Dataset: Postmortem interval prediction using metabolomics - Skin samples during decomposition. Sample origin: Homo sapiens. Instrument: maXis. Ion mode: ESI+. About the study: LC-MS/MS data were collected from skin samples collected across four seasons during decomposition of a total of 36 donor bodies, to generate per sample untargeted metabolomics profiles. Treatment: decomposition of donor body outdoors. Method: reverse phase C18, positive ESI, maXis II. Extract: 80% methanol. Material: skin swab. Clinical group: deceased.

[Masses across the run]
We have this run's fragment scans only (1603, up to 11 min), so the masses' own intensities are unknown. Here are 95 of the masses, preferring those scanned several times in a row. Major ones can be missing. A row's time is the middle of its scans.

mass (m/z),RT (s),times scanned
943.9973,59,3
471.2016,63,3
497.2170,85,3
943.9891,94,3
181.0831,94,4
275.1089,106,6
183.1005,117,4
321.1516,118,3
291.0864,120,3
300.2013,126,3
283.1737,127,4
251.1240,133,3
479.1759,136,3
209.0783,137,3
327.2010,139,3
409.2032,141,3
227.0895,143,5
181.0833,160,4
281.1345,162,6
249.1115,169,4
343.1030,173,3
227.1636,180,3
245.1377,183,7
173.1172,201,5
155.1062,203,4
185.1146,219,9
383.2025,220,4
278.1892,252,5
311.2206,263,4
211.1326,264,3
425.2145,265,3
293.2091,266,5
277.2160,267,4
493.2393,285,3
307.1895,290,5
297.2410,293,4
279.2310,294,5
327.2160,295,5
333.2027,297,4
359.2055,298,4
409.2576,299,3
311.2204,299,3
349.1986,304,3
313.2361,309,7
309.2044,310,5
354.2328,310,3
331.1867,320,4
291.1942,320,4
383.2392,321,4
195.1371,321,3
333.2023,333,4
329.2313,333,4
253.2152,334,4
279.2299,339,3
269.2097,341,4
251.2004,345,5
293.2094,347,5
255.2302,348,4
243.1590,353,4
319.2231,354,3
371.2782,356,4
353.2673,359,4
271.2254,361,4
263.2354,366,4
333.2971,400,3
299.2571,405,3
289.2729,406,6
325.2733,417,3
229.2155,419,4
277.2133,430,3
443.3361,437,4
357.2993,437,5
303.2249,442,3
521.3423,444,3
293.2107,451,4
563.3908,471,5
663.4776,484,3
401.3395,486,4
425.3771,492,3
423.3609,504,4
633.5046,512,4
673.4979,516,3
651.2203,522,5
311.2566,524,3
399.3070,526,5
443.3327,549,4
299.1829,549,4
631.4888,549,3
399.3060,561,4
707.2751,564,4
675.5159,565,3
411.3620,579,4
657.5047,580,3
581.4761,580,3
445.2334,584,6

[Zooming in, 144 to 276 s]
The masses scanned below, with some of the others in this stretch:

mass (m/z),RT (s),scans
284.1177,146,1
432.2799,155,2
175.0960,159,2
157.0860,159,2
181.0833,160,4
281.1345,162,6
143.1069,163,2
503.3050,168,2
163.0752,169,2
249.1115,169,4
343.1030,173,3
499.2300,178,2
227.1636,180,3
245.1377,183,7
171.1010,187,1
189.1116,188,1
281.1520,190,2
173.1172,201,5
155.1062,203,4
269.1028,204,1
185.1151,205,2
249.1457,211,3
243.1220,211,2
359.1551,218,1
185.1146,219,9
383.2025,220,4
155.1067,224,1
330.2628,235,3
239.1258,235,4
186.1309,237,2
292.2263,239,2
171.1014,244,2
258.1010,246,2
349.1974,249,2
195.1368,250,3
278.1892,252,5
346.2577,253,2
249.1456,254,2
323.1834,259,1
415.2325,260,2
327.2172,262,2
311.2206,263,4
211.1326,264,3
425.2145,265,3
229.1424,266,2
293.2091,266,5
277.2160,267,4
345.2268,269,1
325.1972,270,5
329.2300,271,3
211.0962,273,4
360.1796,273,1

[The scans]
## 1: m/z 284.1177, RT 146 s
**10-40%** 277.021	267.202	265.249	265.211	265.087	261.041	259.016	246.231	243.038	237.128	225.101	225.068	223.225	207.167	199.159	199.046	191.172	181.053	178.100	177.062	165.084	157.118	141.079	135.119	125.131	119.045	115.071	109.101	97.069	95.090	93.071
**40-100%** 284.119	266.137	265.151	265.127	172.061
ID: Small ions: 135.119 C10H15+, 125.131 C9H17+, 93.071 C7H9+.

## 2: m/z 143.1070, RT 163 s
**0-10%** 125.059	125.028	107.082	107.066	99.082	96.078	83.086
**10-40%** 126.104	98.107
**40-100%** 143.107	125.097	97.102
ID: Composition C8H15O2+; not identified further. Confidence 1.00.
Peaks:
m/z 143.107 precursor
m/z 125.097 C8H13O+ (H2O lost)
m/z 99.082 C6H11O+ (C2H4O lost)
m/z 97.102 C7H13+ (CH2O2 lost)
m/z 83.086 C6H11+ (C2H4O2 lost)

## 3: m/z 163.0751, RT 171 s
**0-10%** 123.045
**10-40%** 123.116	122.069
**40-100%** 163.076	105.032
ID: Composition C10H11O2+; not identified further. Possibly formed in the source. Confidence 0.93.
Peaks:
m/z 163.076 precursor
m/z 123.045 C7H7O2+ (C3H4 lost)
m/z 105.032 C7H5O+ (C3H6O lost)

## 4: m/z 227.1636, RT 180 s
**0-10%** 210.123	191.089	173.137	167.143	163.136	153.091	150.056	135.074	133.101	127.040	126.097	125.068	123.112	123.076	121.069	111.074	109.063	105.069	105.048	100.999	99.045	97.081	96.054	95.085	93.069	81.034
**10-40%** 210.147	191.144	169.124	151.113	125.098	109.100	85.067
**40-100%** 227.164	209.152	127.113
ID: Composition C13H23O3+; not identified further. Confidence 1.00.
Peaks:
m/z 227.164 precursor
m/z 209.152 C13H21O2+ (H2O lost)
m/z 191.144 C13H19O+ (2 H2O lost)
m/z 167.143 C11H19O+ (C2H4O2 lost)
m/z 153.091 C9H13O2+ (C4H10O lost)
m/z 151.113 C10H15O+ (C3H8O2 lost)
m/z 133.101 C10H13+
m/z 127.113 C8H15O+
m/z 127.040 C6H7O3+
m/z 125.098 C8H13O+
m/z 109.100 C8H13+
m/z 109.063 C7H9O+
m/z 105.069 C8H9+
m/z 99.045 C5H7O2+
m/z 95.085 C7H11+
m/z 93.069 C7H9+

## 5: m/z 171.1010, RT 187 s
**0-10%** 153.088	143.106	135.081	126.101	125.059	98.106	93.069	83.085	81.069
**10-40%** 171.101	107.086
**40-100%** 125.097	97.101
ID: Composition C9H15O3+; not identified further. Confidence 0.98.
Peaks:
m/z 171.101 precursor
m/z 135.081 C9H11O+ (2 H2O lost)
m/z 125.097 C8H13O+ (CH2O2 lost)
m/z 107.086 C8H11+ (CH2O2 + H2O lost)
m/z 97.101 C7H13+ (C2H2O3 lost)
m/z 83.085 C6H11+ (C3H4O3 lost)

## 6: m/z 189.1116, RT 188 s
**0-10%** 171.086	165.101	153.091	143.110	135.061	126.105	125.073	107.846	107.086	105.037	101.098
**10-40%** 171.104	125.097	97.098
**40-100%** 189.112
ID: Tentatively Azelaic acid, O=C(O)CCCCCCCC(=O)O (C9H16O4, [M+H]+).

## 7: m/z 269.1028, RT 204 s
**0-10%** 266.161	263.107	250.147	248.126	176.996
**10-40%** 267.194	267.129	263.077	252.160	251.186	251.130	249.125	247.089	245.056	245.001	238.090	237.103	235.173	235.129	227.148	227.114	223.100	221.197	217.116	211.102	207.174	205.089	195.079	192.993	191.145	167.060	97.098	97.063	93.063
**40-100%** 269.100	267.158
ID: Mass differences fit CH2O2 to 223.100, CH2O2 + H2O to 205.089.

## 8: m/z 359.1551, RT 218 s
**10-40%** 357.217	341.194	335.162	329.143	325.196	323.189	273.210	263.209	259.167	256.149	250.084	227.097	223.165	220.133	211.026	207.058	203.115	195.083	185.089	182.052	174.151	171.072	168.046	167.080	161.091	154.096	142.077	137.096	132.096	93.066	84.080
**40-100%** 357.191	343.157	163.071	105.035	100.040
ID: Mass differences fit CH2O to 329.143. Small ions: 161.091 C6H13N2O3+, 100.040 C4H6NO2+, 84.080 C5H10N+. Possible markers: 84.080 (lysine or pipecolate immonium).

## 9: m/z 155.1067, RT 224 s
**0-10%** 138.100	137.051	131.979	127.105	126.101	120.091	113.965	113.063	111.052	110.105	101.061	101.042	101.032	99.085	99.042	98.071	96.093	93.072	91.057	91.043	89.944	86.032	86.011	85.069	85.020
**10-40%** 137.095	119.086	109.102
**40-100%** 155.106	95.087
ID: Composition C9H15O2+; not identified further. Confidence 1.00.
Peaks:
m/z 155.106 precursor
m/z 137.095 C9H13O+ (H2O lost)
m/z 119.086 C9H11+ (2 H2O lost)
m/z 109.102 C8H13+ (CH2O2 lost)
m/z 101.061 C5H9O2+ (C4H6 lost)
m/z 99.042 C5H7O2+ (C4H8 lost)
m/z 95.087 C7H11+ (C2H4O2 lost)
m/z 93.072 C7H9+ (C2H6O2 lost)

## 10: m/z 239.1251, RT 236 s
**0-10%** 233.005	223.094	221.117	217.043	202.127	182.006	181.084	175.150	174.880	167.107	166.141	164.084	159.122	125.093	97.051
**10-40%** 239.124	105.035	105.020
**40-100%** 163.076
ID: C13H19O4+; most likely C13H18O4 as [M+H]+. No structure assigned. Confidence 0.93.
Peaks:
m/z 221.117 C13H17O3+ (H2O lost)
m/z 181.084 C10H13O3+ (C3H6O lost)
m/z 163.076 C10H11O2+ (C3H8O2 lost)
m/z 105.035 C7H5O+
m/z 105.020 C3H5O4+

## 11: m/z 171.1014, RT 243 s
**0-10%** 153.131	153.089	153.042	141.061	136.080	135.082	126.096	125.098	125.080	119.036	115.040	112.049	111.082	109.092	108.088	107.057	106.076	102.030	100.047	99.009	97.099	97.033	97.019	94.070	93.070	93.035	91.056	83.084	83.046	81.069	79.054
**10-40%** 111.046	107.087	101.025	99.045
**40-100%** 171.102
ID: Composition C9H15O3+; not identified further. Confidence 1.00.
Peaks:
m/z 171.102 precursor
m/z 135.082 C9H11O+ (2 H2O lost)
m/z 125.098 C8H13O+ (CH2O2 lost)
m/z 115.040 C5H7O3+ (C4H8 lost)
m/z 111.046 C6H7O2+ (C3H8O lost)
m/z 107.087 C8H11+ (CH2O2 + H2O lost)
m/z 99.045 C5H7O2+ (C4H8O lost)
m/z 99.009 C4H3O3+ (C5H12 lost)
m/z 93.070 C7H9+ (C2H6O3 lost)
m/z 91.056 C7H7+
m/z 83.084 C6H11+ (C3H4O3 lost)
m/z 81.069 C6H9+ (C3H6O3 lost)
m/z 79.054 C6H7+ (C3H8O3 lost)

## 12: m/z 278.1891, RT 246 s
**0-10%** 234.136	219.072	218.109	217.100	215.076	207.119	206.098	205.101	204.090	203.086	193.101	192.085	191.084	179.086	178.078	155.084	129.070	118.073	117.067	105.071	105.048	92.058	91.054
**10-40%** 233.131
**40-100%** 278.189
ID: Composition C20H24N+; not identified further. Confidence 1.00.
Peaks:
m/z 278.189 precursor
m/z 233.131 C18H17+ (C2H7N lost)
m/z 205.101 C16H13+ (C4H11N lost)
m/z 193.101 C15H13+ (C5H11N lost)
m/z 191.084 C15H11+ (C5H13N lost)
m/z 179.086 C14H11+ (C6H13N lost)
m/z 105.071 C8H9+
m/z 91.054 C7H7+

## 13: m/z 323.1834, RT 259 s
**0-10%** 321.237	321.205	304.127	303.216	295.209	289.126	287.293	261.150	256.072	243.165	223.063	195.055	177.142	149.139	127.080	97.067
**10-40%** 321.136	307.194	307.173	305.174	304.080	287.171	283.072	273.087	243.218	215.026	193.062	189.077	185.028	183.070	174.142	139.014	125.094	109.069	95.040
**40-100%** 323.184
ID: Best ion formula, uncertain: C18H27O5+. The call may need more than this one scan. Some main peaks are unassigned, so the spectrum may be mixed.

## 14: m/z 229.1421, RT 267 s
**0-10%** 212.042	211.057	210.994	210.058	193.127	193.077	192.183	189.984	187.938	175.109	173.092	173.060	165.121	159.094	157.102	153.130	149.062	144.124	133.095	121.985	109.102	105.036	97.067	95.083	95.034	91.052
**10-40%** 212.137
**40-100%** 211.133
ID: Best ion formula, uncertain: C12H21O4+. Confidence 0.69.
Peaks:
m/z 211.133 C12H19O3+ (H2O lost)
m/z 157.102 C12H13+
m/z 109.102 C8H13+
m/z 95.034 C2H7O4+

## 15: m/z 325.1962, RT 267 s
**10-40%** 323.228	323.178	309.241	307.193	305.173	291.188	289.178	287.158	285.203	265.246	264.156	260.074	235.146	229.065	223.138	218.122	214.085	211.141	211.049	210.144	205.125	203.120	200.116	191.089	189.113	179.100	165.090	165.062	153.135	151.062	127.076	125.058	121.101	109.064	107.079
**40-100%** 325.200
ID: Best ion formula, uncertain: C18H29O5+. This scan alone may not settle the call. Some main peaks are unassigned, so the spectrum may be mixed.

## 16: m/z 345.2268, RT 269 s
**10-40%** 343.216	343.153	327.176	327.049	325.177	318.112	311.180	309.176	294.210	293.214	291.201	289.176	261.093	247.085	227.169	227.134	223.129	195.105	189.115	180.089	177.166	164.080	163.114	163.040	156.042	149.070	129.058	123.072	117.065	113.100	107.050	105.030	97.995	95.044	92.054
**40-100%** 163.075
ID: Best ion formula, uncertain: C18H33O6+. The call may need more than this one scan. Some main peaks are unassigned, so the spectrum may be mixed.

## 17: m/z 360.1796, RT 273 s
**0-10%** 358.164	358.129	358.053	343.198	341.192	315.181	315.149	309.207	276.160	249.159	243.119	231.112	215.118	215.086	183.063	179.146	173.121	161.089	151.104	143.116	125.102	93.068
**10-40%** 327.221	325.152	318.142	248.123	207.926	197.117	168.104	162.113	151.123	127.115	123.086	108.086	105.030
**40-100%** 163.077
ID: Best ion formula, uncertain: C20H26NO5+. Some main peaks are unassigned, so the spectrum may be mixed.

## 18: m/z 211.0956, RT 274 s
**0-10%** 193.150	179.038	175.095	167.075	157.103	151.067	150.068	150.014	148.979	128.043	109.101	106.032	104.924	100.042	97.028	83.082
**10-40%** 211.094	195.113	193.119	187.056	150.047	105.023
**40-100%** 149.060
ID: [M+H]+ of C11H14O4, probably 2-(2-Hydroxyethoxy)ethyl benzoate, O=C(OCCOCCO)c1ccccc1. This scan alone may not settle the call. Confidence 0.76.
Peaks:
m/z 211.094 precursor
m/z 149.060 C9H9O2+ (piece *CCOC(=O)c1ccccc1)
m/z 97.028 C5H5O2+
Ranked candidates for C11H14O4 [M+H]+:
2-(2-Hydroxyethoxy)ethyl benzoate, O=C(OCCOCCO)c1ccccc1: 0.76
other: 0.24

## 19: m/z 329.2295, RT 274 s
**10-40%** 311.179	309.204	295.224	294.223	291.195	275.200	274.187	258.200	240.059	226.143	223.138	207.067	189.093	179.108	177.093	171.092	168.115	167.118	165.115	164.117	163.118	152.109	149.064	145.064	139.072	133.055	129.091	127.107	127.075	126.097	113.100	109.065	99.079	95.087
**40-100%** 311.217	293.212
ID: Best ion formula, uncertain: C18H33O5+. This scan alone may not settle the call.

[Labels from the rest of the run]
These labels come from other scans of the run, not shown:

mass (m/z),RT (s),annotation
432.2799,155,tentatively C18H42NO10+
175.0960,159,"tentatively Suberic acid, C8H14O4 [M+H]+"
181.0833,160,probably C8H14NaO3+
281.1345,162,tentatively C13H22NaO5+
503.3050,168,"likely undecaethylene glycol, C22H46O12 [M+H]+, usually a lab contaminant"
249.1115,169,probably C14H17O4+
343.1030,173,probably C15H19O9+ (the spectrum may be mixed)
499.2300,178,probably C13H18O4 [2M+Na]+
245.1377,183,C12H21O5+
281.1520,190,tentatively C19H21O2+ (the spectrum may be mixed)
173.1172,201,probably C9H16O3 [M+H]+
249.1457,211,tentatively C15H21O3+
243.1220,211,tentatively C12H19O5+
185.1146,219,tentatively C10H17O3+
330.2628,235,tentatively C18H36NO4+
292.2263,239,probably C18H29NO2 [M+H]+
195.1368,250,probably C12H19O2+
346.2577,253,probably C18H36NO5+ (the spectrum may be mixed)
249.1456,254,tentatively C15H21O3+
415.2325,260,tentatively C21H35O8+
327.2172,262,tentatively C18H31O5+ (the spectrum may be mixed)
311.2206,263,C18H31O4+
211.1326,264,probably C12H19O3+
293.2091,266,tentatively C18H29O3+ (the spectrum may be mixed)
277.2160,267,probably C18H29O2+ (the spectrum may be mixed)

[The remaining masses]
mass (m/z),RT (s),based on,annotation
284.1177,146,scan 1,no label
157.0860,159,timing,probably [M+H-H2O]+ of the molecule that gives 175.0960 (tentatively Suberic acid)
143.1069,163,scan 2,C8H15O2+
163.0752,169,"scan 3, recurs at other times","C10H11O2+ (perhaps background, or a peak's tail)"
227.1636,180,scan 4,C13H23O3+
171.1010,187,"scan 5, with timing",probably [M+H-H2O]+ of the molecule that gives 189.1116 (tentatively Azelaic acid)
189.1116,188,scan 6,"tentatively Azelaic acid, C9H16O4 [M+H]+"
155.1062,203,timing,probably [M+H-H2O]+ of the molecule that gives 173.1172 (C9H16O3)
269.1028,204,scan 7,no label
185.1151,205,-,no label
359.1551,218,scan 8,no label
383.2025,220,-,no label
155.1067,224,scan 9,C9H15O2+
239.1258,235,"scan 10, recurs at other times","probably C13H18O4 [M+H]+ (perhaps background, or a peak's tail)"
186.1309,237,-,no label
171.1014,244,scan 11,C9H15O3+
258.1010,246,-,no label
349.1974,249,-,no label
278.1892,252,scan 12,C20H24N+
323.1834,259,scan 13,tentatively C18H27O5+ (the spectrum may be mixed)
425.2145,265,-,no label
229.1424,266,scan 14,tentatively C12H21O4+
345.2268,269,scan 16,tentatively C18H33O6+ (the spectrum may be mixed)
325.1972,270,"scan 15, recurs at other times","tentatively C18H29O5+ (the spectrum may be mixed) (perhaps background, or a peak's tail)"
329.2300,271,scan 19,tentatively C18H33O5+
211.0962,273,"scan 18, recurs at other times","likely 2-(2-Hydroxyethoxy)ethyl benzoate, C11H14O4 [M+H]+, usually a lab contaminant (perhaps background, or a peak's tail)"
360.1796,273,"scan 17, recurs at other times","tentatively C20H26NO5+ (the spectrum may be mixed) (perhaps background, or a peak's tail)"

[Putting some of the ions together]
- At 159 s, 2 masses probably come from one molecule, tentatively Suberic acid (C8H14O4): 175.0960 [M+H]+ and 157.0860 [M+H-H2O]+.
- At 188 s, 2 masses probably come from one molecule, tentatively Azelaic acid (C9H16O4): 189.1116 [M+H]+ and 171.1010 [M+H-H2O]+.
- At 201 s, 2 masses probably come from one molecule, C9H16O3: 173.1172 [M+H]+ and 155.1062 [M+H-H2O]+.